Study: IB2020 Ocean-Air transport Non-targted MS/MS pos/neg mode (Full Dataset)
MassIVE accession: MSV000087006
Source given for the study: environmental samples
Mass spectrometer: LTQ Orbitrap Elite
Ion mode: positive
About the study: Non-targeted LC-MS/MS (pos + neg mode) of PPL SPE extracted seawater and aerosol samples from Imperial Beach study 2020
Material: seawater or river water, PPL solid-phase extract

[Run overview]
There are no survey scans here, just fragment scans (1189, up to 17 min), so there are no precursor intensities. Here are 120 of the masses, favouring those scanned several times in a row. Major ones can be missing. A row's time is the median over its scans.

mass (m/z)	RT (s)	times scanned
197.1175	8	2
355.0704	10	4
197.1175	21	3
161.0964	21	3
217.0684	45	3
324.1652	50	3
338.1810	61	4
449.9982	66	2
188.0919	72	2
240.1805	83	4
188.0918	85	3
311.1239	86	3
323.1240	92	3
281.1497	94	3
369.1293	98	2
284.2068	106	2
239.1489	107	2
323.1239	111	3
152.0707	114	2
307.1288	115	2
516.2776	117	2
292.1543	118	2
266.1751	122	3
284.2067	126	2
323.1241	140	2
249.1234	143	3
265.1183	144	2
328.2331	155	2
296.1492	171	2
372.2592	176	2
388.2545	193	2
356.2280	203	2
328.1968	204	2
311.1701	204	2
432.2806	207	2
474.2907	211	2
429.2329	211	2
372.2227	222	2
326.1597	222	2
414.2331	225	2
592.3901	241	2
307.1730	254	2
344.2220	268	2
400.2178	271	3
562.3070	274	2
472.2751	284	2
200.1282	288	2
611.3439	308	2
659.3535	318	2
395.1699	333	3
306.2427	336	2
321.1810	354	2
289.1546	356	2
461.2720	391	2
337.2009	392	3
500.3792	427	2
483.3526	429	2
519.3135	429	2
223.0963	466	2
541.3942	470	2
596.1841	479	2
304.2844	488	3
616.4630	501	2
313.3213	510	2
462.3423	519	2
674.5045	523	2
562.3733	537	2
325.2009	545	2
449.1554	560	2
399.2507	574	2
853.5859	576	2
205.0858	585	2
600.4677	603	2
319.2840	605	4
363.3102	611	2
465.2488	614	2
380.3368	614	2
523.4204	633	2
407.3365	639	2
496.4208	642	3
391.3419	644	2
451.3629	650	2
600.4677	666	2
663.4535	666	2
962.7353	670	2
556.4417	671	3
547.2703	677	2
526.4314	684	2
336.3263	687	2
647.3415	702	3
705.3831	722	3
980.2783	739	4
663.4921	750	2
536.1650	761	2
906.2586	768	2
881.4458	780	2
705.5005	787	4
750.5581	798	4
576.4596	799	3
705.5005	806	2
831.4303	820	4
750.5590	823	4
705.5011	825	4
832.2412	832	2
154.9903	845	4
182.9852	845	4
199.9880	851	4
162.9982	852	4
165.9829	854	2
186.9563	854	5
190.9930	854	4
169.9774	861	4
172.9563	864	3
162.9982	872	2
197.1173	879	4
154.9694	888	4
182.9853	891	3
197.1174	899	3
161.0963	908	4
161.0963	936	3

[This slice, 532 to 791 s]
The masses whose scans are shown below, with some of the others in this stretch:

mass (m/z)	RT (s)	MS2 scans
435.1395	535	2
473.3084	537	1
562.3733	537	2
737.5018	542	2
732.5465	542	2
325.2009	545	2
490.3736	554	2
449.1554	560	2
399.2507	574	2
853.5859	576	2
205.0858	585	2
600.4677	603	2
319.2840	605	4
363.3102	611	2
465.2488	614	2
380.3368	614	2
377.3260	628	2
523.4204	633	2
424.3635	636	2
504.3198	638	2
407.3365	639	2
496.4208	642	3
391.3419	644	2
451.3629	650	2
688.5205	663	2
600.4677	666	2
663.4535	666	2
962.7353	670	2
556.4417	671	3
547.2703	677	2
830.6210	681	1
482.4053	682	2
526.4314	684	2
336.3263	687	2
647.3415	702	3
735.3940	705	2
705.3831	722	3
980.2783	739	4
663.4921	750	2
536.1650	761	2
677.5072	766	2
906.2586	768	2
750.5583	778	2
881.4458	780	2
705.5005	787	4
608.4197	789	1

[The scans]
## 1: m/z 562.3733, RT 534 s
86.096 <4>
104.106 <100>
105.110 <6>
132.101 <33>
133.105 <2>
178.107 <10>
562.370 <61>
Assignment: Tentatively LDGCC 22:6, CCC=CCC=CCC=CCC=CCC=CCC=CCCC(=O)OCC(O)COC(OCC[N+](C)(C)C)C(=O)[O-] or a related isomer (C32H51NO7, [M+H]+). Estimated probability 0.66.
Annotated peaks: 104.106 C5H14NO+; 132.101 C6H14NO2+; 178.107 C7H16NO4+; 562.370 C32H52NO7+ precursor

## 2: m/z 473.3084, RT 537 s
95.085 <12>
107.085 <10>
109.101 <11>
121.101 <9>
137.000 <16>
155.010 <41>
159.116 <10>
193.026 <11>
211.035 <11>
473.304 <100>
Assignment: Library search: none. Candidate ion formulas, none certain: C23H46NaO8+ 0.15. By mass alone: 159.116 C12H15+, 121.101 C9H13+, 109.101 C8H13+, 107.085 C8H11+, 95.085 C7H11+.

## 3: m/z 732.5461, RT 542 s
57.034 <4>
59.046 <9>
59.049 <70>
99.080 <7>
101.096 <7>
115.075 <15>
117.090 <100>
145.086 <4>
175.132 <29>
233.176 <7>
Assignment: [M+NH4]+ of C36H74O13, probably PPG (12), CC(O)COC(C)COC(C)COC(C)COC(C)COC(C)COC(C)COC(C)COC(C)COC(C)COC(C)COC(C)CO. Estimated probability 0.88.
Annotated peaks: 57.034 C3H5O+; 59.049 C3H7O+; 99.080 C6H11O+; 101.096 C6H13O+; 115.075 C6H11O2+; 117.090 C6H13O2+; 145.086 C7H13O3+; 175.132 C9H19O3+
Candidates for C36H74O13 [M+NH4]+, with the chance of each: 88% PPG (12), CC(O)COC(C)COC(C)COC(C)COC(C)COC(C)COC(C)COC(C)COC(C)COC(C)COC(C)COC(C)CO; 12% other

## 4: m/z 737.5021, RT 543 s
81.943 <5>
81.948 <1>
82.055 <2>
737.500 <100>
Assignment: Appears at about the same time as scan 3, and together they fit one molecule, C36H74O13, as [M+NH4]+ there and [M+Na]+ here. That would make the ion C36H74NaO13+.

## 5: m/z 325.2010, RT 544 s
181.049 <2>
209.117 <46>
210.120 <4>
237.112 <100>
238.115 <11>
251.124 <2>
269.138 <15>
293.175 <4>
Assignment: C18H29O5+; most likely C18H28O5 as [M+H]+. No structure assigned. Estimated probability 0.81.
Annotated peaks: 209.117 C12H17O3+; 237.112 C13H17O4+ loss of C5H12O; 269.138 C14H21O5+ loss of C4H8

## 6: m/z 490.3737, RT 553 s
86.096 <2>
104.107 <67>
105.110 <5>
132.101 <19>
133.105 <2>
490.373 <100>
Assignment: [M+H]+ of C26H51NO7; probably LDGCC 16:0, CCCCCCCCCCCCCCCC(=O)OCC(O)COC(OCC[N+](C)(C)C)C(=O)[O-] or a near isomer. Estimated probability 0.84.
Annotated peaks: 104.107 C5H14NO+; 132.101 C6H14NO2+; 490.373 C26H52NO7+ precursor

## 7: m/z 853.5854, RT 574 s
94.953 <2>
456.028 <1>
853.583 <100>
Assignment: Ion formula probably C42H86NaO15+. Another ion of the same compound would help confirm this.

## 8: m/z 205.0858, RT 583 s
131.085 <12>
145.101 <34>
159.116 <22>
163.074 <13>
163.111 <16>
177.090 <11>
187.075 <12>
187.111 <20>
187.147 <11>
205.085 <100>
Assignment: Ion formula C12H13O3+; adduct and structure open. Possibly formed in the source.

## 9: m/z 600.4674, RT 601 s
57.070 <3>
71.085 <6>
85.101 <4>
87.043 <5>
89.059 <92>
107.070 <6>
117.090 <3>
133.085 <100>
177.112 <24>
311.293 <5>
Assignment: [M+NH4]+ of C30H62O10; probably Polidocanol, CCCCCCCCCCCCOCCOCCOCCOCCOCCOCCOCCOCCOCCO or a near isomer. Estimated probability 0.85.
Annotated peaks: 71.085 C5H11+; 85.101 C6H13+; 87.043 C4H7O2+; 89.059 C4H9O2+; 107.070 C4H11O3+; 133.085 C6H13O3+; 177.112 C8H17O4+; 311.293 C20H39O2+

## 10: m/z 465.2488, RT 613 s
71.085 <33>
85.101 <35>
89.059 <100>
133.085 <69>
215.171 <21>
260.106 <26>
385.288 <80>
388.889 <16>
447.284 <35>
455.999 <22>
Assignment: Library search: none. No confident formula. By mass alone: 133.085 C6H13O3+, 89.059 C4H9O2+, 85.101 C6H13+, 71.085 C5H11+. Often a marker: 133.085 (polyethylene glycol unit), 89.059 (polyethylene glycol unit); isomers are possible.

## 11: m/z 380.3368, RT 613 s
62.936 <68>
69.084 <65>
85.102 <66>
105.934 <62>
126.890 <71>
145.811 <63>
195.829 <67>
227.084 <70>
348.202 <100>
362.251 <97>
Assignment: Ion formula probably C20H46NO5+. Another ion of the same compound would help confirm this.

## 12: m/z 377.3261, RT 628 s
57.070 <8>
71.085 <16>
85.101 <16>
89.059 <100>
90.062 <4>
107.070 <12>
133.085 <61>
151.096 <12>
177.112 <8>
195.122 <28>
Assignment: Tentatively 2-[2-[2-(2-tridecoxyethoxy)ethoxy]ethoxy]ethanol, CCCCCCCCCCCCCOCCOCCOCCOCCO or a related isomer (C21H44O5, [M+H]+). Estimated probability 0.58.
Annotated peaks: 57.070 C4H9+; 71.085 C5H11+; 85.101 C6H13+; 107.070 C4H11O3+; 151.096 C6H15O4+; 195.122 C8H19O5+

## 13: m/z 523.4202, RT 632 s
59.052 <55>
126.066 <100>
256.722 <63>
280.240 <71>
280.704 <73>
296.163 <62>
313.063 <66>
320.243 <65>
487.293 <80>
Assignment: Ion formula probably C28H59O8+. This scan alone may not settle the call.

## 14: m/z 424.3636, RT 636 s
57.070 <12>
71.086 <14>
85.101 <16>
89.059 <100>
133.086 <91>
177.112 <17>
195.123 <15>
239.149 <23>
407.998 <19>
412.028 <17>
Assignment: [M+NH4]+ of C22H46O6; probably Laureth-5, CCCCCCCCCCCCOCCOCCOCCOCCOCCO or a near isomer. Estimated probability 0.75.
Annotated peaks: 57.070 C4H9+; 71.086 C5H11+; 85.101 C6H13+; 195.123 C8H19O5+
Candidates for C22H46O6 [M+NH4]+, with the chance of each: 43% Laureth-5, CCCCCCCCCCCCOCCOCCOCCOCCOCCO; 4% CCCCCCCC(CCCC)OCCOCCOCCOCCOCCO; 3% CCCCCCCCCCC(C)OCCOCCOCCOCCOCCO; 3% CCCCCCCCCC(C)COCCOCCOCCOCCOCCO; 47% other

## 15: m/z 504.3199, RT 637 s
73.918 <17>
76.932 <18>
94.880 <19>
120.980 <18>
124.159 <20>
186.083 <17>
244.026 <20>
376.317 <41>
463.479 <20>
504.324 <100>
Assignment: Likely siloxane background ion. This scan alone may not settle the call. Estimated probability 0.93.

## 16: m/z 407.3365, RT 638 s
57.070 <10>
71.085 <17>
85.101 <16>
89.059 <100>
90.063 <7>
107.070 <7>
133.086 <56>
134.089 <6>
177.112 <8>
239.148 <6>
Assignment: Comes out with scan 14, and together they fit one molecule, C22H46O6, as [M+NH4]+ there and [M+H]+ here. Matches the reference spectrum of Laureth-5. Formula C22H46O6, ion [M+H]+, structure CCCCCCCCCCCCOCCOCCOCCOCCOCCO. Branching and double-bond position are not determined by this spectrum.
Annotated peaks: 57.070 C4H9+; 71.085 C5H11+; 85.101 C6H13+; 239.148 C10H23O6+

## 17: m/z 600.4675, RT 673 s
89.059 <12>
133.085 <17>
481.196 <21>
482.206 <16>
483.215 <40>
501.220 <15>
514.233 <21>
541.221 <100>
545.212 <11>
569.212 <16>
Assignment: Ion formula C30H66NO10+; adduct and structure open. This scan alone may not settle the call. Much of the strong signal is not assigned to this ion.

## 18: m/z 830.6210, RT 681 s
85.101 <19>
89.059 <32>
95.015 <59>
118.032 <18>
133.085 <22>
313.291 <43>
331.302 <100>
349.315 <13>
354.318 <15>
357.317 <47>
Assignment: Ion formula probably C42H88NO14+. This scan alone may not settle the call.

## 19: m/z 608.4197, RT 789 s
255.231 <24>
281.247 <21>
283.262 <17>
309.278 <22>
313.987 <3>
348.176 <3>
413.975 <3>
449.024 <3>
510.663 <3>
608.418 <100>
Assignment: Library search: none. Candidate ion formulas, none certain: C31H64NO6P2+ 0.57. The first would be C31H63NO6P2 as [M+H]+. Assuming C31H64NO6P2+: fragments: 309.278 C20H37O2+, 283.262 C18H35O2+, 281.247 C18H33O2+, 255.231 C16H31O2+.

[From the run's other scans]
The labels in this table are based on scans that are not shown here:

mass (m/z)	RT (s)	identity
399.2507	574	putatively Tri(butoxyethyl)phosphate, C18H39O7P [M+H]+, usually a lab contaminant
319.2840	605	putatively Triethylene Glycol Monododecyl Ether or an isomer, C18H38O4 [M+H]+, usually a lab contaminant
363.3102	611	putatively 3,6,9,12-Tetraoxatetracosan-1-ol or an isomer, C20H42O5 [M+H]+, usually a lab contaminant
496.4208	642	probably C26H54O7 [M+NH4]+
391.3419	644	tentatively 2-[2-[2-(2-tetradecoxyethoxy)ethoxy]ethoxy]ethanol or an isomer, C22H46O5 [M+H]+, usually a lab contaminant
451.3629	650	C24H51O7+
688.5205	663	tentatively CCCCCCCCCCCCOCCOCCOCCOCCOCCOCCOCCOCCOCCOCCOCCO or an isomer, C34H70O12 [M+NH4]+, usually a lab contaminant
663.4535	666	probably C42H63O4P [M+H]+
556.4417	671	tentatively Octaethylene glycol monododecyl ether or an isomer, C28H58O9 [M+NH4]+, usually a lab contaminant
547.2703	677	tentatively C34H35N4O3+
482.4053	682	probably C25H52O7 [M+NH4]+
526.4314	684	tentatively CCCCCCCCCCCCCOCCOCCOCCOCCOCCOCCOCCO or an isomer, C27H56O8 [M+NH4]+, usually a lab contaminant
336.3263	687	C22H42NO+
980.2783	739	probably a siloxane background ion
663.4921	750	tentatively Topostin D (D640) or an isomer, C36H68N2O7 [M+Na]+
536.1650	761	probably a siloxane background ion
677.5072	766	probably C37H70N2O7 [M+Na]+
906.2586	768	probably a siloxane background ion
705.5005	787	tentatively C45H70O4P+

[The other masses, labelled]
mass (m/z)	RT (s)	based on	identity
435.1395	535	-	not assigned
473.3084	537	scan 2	not assigned
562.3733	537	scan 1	tentatively LDGCC 22:6 or an isomer, C32H51NO7 [M+H]+
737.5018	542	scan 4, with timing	probably [M+Na]+ of the molecule that gives 732.5465 (likely PPG (12)), usually a lab contaminant
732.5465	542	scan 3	likely PPG (12), C36H74O13 [M+NH4]+, usually a lab contaminant
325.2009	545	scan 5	probably C18H28O5 [M+H]+
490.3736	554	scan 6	likely LDGCC 16:0 or an isomer, C26H51NO7 [M+H]+
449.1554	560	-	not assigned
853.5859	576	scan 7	tentatively C42H86NaO15+
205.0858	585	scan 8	probably C12H13O3+
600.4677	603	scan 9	likely Polidocanol or an isomer, C30H62O10 [M+NH4]+, usually a lab contaminant
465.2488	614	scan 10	not assigned
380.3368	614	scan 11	tentatively C20H46NO5+, in a PEG-type series, so probably a contaminant
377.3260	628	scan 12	tentatively 2-[2-[2-(2-tridecoxyethoxy)ethoxy]ethoxy]ethanol or an isomer, C21H44O5 [M+H]+, usually a lab contaminant
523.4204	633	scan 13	tentatively C28H59O8+, in a PEG-type series, so probably a contaminant
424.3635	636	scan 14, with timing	probably [M+NH4]+ of the molecule that gives 407.3365 (putatively Laureth-5 or an isomer), usually a lab contaminant
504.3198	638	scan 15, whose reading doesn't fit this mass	not assigned
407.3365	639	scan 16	putatively Laureth-5 or an isomer, C22H46O6 [M+H]+, usually a lab contaminant
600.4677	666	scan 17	probably C30H66NO10+ (the spectrum may be mixed), in a PEG-type series, so probably a contaminant
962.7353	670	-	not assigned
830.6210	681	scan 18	tentatively C42H88NO14+
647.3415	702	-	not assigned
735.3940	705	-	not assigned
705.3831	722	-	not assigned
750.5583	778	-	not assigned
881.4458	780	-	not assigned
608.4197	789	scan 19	not assigned

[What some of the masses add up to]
- At 542 s, 2 masses probably come from one molecule, likely PPG (12) (C36H74O13), usually a lab contaminant: 732.5465 [M+NH4]+ and 737.5018 [M+Na]+.
- At 639 s, 2 masses probably come from one molecule, putatively Laureth-5 or an isomer (C22H46O6), usually a lab contaminant: 407.3365 [M+H]+ and 424.3635 [M+NH4]+.